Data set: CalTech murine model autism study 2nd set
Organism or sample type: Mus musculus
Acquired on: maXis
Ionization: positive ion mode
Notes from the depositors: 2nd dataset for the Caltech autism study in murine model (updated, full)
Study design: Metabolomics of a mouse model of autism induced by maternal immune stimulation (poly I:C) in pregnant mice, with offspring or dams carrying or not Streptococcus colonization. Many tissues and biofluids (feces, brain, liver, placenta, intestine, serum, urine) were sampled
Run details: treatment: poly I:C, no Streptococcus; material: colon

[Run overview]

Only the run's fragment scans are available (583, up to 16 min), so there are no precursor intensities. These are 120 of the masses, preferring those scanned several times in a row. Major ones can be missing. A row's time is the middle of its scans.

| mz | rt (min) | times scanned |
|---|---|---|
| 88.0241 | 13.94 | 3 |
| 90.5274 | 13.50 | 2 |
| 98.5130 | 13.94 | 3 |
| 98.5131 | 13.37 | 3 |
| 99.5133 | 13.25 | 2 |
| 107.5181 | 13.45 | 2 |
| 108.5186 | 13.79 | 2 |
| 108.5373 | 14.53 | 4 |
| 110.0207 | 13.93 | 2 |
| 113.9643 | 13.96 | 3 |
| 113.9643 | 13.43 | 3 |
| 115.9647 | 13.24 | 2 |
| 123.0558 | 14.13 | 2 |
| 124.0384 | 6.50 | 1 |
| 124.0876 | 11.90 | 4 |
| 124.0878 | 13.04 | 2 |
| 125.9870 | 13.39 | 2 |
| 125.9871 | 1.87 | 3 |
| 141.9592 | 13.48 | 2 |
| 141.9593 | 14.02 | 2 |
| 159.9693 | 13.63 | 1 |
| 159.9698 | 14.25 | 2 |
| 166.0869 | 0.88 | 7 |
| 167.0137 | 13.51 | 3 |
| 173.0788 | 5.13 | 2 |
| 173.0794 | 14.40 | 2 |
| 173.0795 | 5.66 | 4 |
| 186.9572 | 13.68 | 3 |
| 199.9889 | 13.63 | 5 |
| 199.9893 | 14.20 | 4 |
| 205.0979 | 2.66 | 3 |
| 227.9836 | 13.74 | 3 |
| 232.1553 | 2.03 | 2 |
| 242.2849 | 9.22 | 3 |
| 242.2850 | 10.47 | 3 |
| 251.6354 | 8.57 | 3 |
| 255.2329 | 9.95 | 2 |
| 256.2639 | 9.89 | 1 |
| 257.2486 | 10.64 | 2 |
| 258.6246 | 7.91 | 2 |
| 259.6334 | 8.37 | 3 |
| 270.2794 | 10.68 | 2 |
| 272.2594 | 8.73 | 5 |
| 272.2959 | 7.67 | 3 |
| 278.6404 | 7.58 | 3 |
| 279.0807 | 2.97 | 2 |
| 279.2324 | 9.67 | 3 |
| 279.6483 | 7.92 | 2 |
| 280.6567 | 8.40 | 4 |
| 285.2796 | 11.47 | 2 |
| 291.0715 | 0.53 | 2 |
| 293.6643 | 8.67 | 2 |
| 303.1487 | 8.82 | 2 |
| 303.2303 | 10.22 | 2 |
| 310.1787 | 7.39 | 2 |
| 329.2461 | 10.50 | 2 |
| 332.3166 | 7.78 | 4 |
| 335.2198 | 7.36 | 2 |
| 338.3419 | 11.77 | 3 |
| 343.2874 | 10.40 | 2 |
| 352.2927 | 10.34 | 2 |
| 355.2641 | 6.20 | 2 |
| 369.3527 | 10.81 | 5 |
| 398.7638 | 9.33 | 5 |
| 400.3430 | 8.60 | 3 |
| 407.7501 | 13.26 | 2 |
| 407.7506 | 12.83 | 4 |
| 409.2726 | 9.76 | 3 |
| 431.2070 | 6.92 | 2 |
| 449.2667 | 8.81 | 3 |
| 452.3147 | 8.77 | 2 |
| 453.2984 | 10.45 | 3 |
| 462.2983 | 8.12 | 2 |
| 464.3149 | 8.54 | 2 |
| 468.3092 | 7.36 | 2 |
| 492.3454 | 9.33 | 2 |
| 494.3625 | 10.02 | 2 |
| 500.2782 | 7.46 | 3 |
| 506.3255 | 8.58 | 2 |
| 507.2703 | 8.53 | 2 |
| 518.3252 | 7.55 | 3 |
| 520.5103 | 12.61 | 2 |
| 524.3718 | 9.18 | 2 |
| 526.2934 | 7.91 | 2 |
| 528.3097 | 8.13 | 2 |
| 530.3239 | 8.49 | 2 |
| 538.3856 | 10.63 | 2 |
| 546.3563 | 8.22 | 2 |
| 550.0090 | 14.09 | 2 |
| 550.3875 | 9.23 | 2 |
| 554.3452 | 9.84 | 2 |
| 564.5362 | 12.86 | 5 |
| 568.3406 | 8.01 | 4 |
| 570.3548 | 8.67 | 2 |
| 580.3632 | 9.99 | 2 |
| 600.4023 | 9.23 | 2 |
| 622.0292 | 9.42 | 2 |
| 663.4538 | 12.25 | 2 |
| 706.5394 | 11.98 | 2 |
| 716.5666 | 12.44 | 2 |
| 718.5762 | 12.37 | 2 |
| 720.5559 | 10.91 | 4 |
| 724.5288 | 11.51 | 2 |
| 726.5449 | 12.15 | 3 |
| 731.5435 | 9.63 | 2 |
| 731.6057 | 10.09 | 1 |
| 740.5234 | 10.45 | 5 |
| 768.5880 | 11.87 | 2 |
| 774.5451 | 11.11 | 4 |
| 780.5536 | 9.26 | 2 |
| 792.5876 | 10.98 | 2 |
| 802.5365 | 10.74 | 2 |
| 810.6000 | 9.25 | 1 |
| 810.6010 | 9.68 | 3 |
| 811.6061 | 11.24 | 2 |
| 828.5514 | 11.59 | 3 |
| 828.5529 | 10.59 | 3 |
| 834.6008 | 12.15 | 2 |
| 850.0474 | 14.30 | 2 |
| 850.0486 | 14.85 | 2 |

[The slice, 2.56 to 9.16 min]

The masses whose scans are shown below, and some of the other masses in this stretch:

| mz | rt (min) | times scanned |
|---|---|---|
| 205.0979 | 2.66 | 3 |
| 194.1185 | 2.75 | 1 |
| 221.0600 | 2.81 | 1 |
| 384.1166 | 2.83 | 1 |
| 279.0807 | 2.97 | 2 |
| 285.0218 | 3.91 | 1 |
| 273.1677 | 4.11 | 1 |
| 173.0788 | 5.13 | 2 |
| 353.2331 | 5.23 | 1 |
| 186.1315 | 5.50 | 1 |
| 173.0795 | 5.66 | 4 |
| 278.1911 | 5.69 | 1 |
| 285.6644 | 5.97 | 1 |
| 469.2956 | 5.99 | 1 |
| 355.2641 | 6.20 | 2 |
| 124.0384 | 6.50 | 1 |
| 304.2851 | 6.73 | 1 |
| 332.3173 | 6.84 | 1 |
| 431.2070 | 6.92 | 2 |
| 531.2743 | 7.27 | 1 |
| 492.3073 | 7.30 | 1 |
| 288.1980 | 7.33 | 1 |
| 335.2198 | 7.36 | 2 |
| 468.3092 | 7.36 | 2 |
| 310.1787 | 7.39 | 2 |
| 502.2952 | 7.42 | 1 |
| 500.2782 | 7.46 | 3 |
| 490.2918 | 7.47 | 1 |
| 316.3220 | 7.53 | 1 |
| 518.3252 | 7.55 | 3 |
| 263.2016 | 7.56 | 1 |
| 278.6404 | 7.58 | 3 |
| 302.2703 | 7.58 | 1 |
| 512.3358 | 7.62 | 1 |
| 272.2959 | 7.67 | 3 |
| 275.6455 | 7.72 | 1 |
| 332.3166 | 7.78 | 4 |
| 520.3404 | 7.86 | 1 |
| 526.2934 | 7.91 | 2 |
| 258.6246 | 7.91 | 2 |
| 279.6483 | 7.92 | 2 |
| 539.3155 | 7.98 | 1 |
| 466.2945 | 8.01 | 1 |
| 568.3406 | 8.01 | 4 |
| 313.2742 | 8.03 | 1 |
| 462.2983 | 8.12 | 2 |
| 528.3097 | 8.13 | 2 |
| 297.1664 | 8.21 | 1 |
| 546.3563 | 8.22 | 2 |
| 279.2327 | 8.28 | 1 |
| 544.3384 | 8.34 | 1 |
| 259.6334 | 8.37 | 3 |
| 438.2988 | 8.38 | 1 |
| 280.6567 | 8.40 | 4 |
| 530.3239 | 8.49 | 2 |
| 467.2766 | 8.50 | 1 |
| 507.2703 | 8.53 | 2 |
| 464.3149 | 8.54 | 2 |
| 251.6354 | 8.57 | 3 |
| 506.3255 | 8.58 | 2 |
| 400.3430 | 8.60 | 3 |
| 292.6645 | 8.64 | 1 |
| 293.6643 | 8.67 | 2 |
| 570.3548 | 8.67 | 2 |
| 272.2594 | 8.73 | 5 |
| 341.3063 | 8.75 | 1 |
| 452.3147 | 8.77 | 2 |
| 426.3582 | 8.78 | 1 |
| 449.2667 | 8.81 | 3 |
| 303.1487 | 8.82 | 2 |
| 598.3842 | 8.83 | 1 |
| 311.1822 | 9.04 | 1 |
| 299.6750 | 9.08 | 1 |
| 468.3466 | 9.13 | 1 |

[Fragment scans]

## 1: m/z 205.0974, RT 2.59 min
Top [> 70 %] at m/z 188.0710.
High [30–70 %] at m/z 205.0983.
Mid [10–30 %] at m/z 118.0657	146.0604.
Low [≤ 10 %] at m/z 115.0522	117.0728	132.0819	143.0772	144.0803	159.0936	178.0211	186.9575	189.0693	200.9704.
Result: [M+H]+ of Tryptophan (C11H12N2O2); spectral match. NC(Cc1c[nH]c2ccccc12)C(=O)O The spectrum does not separate it from O=C(O)CNCc1c[nH]c2ccccc12. Compound class: Indoles and derivatives.
Peaks:
  205.0983 precursor
  188.0710 C11H10NO2+ (loss of NH3)
  146.0604 C9H8NO+ (loss of C2H5NO)
  132.0819 C9H10N+ (loss of C2H3NO2)
  118.0657 C8H8N+ (loss of C3H5NO2)

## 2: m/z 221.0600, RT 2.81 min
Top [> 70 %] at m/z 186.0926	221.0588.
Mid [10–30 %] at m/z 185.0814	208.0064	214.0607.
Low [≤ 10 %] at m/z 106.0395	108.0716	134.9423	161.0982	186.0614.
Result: Ion formula probably C10H10ClN4+. This scan alone may not settle the call. Some main peaks are unassigned, so the spectrum may be mixed.

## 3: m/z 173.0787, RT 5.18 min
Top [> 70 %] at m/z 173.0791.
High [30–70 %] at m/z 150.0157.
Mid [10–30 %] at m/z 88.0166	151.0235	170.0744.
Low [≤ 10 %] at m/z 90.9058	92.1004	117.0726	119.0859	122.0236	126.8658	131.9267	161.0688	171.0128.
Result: Ion formula probably C6H14NaO4+. The call may need more than this one scan.

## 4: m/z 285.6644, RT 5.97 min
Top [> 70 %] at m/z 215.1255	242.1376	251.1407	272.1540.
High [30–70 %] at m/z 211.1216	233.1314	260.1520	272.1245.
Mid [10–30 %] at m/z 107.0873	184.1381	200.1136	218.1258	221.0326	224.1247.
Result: No confident match or formula.

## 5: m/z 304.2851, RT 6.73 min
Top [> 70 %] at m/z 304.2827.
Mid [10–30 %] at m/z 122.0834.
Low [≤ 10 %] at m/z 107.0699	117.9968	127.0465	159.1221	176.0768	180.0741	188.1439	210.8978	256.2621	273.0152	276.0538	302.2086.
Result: Unknown.

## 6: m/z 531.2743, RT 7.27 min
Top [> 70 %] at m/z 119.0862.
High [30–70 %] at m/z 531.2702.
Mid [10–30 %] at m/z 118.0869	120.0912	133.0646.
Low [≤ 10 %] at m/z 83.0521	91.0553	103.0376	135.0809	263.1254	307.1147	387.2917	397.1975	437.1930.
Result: No confident match or formula.

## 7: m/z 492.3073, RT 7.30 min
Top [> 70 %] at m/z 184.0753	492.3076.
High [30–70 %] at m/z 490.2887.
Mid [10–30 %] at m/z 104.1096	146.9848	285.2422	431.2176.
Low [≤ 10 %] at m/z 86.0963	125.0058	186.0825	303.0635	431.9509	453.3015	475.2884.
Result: Composition C24H47NO7P+; not identified further. This scan alone may not settle the call.

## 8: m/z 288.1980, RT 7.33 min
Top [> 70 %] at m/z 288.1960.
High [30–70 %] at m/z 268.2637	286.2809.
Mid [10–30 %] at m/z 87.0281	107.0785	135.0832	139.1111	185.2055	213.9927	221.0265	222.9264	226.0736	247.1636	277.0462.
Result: Ion formula probably C18H26NO2+. This scan alone may not settle the call.

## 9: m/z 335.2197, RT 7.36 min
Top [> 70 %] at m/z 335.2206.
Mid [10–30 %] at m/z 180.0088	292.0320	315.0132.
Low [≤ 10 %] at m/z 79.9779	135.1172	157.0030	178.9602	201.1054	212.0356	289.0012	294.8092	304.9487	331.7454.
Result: Ion formula probably C18H32NaO4+. This scan alone may not settle the call.

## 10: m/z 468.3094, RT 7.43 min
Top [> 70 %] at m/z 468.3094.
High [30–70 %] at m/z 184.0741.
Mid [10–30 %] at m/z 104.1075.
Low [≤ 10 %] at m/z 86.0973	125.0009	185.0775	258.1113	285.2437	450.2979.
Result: Fragments are those of a lysophosphatidylcholine. Mass fits LPC 14:0, C22H46NO7P, as [M+H]+.
Peaks:
  468.3094 precursor
  450.2979 C22H45NO6P+ (loss of H2O)
  285.2437 C17H33O3+ (loss of C5H14NO4P)
  258.1113 C8H21NO6P+
  184.0741 C5H15NO4P+
  125.0009 C2H6O4P+
  104.1075 C5H14NO+

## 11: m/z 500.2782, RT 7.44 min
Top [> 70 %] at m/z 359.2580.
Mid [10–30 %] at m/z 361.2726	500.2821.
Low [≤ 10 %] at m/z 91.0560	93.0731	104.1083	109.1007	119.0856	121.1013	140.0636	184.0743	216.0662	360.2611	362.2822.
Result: Composition C25H43NO7P+; not identified further. Class: Glycerophospholipids.
Peaks:
  500.2821 precursor
  359.2580 C23H35O3+ (loss of C2H8NO4P)
  216.0662 C12H10NO3+
  184.0743 C5H15NO4P+
  121.1013 C9H13+
  119.0856 C9H11+
  109.1007 C8H13+
  104.1083 C5H14NO+

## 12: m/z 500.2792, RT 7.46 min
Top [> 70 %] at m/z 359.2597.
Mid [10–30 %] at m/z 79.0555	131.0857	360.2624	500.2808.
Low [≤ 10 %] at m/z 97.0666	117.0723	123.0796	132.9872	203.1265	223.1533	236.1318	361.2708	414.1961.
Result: Fragments are those of a lysophosphatidylethanolamine. Mass fits LPE 20:5, C25H42NO7P, as [M+H]+.
Peaks:
  500.2808 precursor
  359.2597 C23H35O3+ (loss of C2H8NO4P)
  131.0857 C10H11+

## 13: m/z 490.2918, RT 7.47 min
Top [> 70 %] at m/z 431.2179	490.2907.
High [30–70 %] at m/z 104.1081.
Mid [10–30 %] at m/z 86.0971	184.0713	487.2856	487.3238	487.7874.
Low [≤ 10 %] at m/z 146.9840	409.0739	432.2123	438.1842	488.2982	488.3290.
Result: Tentatively the lipid LPC 14:0 (C22H46NO7P, [M+Na]+).
Peaks:
  490.2907 precursor
  432.2123 C18H36NNaO7P+ (loss of C4H10)
  431.2179 C19H37NaO7P+ (loss of C3H9N)
  146.9840 C4H4O4P+
  104.1081 C5H14NO+
  86.0971 C5H12N+

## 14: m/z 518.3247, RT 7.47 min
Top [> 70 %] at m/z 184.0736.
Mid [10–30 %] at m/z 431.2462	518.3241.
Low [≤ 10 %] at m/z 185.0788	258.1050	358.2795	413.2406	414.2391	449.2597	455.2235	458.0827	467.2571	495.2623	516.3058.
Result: Tentatively the lipid LPC 18:3 (C26H48NO7P, [M+H]+).
Peaks:
  518.3241 precursor
  431.2462 C21H38NO6P+•
  184.0736 C5H15NO4P+

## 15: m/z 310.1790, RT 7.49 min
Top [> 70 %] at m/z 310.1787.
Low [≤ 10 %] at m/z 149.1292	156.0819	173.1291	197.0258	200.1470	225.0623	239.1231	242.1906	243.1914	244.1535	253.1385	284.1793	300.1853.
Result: Ion formula probably C18H25NNaO2+. This ion alone may not settle the call.

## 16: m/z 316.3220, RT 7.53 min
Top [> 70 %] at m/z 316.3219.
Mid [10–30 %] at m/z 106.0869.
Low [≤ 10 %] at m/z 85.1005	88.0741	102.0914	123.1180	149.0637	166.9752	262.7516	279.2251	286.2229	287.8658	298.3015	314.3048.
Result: Ion formula probably C19H42NO2+. This scan alone may not settle the call.
Peaks:
  316.3219 precursor
  123.1180 C9H15+
  85.1005 C6H13+

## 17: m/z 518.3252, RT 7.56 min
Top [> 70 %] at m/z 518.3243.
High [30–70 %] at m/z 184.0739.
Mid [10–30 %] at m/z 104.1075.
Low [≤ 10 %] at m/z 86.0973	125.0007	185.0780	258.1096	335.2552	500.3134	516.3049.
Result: Fragments are those of a lysophosphatidylcholine. Mass fits LPC 18:3, C26H48NO7P, as [M+H]+.
Peaks:
  518.3243 precursor
  500.3134 C26H47NO6P+ (loss of H2O)
  184.0739 C5H15NO4P+
  125.0007 C2H6O4P+
  104.1075 C5H14NO+
  86.0973 C5H12N+

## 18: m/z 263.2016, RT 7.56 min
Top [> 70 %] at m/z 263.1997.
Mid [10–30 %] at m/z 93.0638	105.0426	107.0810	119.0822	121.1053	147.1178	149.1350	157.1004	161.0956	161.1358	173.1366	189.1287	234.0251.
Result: Unassigned.

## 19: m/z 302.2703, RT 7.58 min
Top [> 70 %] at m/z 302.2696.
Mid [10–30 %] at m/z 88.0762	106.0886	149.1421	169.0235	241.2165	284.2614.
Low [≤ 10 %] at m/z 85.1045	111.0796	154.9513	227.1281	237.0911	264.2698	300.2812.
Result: C17H36NO3+; most likely C17H35NO3 as [M+H]+. No structure assigned.

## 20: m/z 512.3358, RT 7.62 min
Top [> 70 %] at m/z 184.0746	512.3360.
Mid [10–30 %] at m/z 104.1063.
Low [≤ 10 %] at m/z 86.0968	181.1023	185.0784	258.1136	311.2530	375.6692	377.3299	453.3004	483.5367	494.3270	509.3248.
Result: C24H51NO8P+; most likely C24H50NO8P as [M+H]+. No structure assigned. Class: Glycerophospholipids.
Peaks:
  512.3360 precursor
  494.3270 C24H49NO7P+ (loss of H2O)
  453.3004 C22H46O7P+ (loss of C2H5NO)
  184.0746 C5H15NO4P+
  181.1023 C14H13+
  86.0968 C5H12N+

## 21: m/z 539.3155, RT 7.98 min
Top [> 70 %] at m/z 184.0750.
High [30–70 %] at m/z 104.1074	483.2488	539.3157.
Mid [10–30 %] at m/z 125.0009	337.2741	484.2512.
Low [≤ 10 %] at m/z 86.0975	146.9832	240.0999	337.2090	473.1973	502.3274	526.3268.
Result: Not annotated.

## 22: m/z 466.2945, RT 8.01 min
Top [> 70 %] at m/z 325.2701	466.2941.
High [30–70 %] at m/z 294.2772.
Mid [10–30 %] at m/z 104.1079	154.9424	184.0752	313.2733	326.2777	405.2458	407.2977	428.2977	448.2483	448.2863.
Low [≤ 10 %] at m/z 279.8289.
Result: Composition C22H45NO7P+; not identified further.

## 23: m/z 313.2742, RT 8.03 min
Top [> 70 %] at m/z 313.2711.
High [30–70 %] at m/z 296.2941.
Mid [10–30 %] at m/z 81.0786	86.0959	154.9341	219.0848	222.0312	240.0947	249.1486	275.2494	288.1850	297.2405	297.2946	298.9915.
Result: No annotation.

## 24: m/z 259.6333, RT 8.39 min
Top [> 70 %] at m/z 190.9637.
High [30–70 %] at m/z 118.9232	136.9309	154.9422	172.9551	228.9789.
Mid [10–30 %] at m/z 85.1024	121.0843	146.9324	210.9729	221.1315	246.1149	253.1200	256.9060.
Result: Reads as inorganic or metal-containing ion.

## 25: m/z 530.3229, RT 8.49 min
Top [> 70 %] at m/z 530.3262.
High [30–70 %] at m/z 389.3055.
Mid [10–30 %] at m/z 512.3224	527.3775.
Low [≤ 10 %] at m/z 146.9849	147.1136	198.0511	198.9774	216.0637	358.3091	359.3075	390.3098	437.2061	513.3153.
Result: Tentatively the lipid LPE 22:4 (C27H48NO7P, [M+H]+).
Peaks:
  530.3262 precursor
  389.3055 C25H41O3+ (loss of C2H8NO4P)
  216.0637 C5H15NO6P+
  146.9849 C4H4O4P+

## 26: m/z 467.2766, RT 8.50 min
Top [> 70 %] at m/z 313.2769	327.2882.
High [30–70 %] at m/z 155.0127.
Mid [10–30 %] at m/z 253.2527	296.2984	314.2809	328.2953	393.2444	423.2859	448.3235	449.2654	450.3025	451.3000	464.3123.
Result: Ion formula probably C22H44O8P+.

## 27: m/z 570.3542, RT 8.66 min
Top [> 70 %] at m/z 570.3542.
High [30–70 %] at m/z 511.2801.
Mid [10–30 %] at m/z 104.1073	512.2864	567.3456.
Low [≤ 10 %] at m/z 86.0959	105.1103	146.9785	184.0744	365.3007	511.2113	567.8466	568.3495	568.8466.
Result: C28H54NNaO7P+; most likely C28H54NO7P as [M+Na]+. No structure assigned. Class: Glycerophospholipids.
Peaks:
  570.3542 precursor
  511.2801 C25H45NaO7P+ (loss of C3H9N)
  104.1073 C5H14NO+
  86.0959 C5H12N+

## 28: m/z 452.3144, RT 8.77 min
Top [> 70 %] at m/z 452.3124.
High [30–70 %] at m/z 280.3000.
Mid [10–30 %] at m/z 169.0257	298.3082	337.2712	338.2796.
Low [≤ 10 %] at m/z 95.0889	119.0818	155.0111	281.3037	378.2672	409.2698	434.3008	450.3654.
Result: Ion formula probably C22H47NO6P+. The call may need more than this one scan.
Peaks:
  452.3124 precursor
  280.3000 C19H38N+ (loss of C3H9O6P)
  169.0257 C4H10O5P+
  155.0111 C3H8O5P+

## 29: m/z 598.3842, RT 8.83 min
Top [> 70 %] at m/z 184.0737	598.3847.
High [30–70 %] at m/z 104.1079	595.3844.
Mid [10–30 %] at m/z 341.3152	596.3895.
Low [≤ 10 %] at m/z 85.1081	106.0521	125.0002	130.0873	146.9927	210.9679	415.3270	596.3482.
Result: Ion formula probably C30H58NNaO7P+.
Peaks:
  598.3847 precursor
  130.0873 C6H12NO2+
  104.1079 C5H14NO+

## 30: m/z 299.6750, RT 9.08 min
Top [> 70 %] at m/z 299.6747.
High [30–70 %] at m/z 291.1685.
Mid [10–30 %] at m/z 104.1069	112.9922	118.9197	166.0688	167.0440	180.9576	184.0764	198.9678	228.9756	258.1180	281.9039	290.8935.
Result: Unknown.

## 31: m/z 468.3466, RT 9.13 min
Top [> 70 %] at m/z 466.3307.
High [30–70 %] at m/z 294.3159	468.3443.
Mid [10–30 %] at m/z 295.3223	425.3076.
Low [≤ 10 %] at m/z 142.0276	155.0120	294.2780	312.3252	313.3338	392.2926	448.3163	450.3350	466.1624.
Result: Composition C23H51NO6P+; not identified further.

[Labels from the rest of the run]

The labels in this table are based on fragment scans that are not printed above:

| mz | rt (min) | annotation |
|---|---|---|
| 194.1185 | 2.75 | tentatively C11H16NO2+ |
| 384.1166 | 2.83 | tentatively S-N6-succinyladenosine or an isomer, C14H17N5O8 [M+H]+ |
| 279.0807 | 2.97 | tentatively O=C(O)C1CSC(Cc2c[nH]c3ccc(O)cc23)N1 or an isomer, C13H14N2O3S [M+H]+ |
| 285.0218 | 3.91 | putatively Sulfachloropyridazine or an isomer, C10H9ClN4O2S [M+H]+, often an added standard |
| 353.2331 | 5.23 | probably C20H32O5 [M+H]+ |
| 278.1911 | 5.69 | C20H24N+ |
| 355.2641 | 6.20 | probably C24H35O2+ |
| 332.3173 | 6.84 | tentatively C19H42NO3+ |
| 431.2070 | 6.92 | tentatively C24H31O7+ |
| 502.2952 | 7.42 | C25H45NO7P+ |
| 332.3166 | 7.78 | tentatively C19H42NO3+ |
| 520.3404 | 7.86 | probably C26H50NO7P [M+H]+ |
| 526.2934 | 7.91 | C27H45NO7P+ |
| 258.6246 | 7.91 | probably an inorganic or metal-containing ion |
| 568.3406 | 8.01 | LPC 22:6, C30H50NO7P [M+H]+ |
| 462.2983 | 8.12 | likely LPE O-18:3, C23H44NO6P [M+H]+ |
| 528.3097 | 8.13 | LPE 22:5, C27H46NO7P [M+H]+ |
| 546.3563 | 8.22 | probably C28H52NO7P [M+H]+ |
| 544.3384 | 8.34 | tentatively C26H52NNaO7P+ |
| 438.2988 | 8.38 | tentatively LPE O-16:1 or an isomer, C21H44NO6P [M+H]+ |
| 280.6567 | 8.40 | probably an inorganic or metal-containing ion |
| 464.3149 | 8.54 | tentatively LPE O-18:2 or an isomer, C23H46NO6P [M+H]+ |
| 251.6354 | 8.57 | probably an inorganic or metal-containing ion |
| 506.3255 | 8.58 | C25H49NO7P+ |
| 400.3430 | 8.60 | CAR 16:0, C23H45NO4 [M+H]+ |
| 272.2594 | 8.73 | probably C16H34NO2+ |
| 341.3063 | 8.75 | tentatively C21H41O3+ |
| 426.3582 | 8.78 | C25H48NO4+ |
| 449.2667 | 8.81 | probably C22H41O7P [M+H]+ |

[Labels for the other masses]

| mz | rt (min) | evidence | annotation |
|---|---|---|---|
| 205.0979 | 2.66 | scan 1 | putatively Tryptophan or an isomer, C11H12N2O2 [M+H]+ |
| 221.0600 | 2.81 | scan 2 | tentatively C10H10ClN4+ (the spectrum may be mixed) |
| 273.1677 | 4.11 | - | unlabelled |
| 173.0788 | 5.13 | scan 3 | tentatively C6H14NaO4+ |
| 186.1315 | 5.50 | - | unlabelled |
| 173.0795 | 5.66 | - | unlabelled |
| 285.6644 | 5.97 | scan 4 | unlabelled |
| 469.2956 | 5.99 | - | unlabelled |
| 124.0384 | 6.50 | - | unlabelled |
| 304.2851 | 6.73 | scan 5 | unlabelled |
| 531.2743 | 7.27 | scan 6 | unlabelled |
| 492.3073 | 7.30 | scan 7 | probably C24H47NO7P+ |
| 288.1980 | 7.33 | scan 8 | tentatively C18H26NO2+ |
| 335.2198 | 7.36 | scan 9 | tentatively C18H32NaO4+ |
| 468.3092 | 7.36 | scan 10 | LPC 14:0, C22H46NO7P [M+H]+ |
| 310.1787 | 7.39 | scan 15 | tentatively C18H25NNaO2+ |
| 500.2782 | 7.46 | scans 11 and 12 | LPE 20:5, C25H42NO7P [M+H]+ |
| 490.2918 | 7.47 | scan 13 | tentatively LPC 14:0, C22H46NO7P [M+Na]+ |
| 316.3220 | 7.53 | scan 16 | tentatively C19H42NO2+ |
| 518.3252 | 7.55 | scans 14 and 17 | LPC 18:3, C26H48NO7P [M+H]+ |
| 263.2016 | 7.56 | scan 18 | unlabelled |
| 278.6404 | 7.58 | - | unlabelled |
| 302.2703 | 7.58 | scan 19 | probably C17H35NO3 [M+H]+ |
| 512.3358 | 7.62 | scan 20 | probably C24H50NO8P [M+H]+ |
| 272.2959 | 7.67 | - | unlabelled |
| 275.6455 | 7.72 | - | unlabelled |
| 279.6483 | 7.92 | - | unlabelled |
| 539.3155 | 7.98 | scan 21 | unlabelled |
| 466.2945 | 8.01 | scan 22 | probably C22H45NO7P+ |
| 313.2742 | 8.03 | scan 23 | unlabelled |
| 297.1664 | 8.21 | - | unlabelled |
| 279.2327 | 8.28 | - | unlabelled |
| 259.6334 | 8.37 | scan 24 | probably an inorganic or metal-containing ion |
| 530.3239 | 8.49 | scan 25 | tentatively LPE 22:4, C27H48NO7P [M+H]+ |
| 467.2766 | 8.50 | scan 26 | tentatively C22H44O8P+ |
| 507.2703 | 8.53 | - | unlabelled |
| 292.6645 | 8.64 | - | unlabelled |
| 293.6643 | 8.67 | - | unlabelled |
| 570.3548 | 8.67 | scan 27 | probably C28H54NO7P [M+Na]+ |
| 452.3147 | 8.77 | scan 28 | tentatively C22H47NO6P+ |
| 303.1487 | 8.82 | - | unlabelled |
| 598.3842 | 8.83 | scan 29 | tentatively C30H58NNaO7P+ |
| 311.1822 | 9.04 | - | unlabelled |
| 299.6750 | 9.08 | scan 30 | unlabelled |
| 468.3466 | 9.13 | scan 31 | probably C23H51NO6P+ |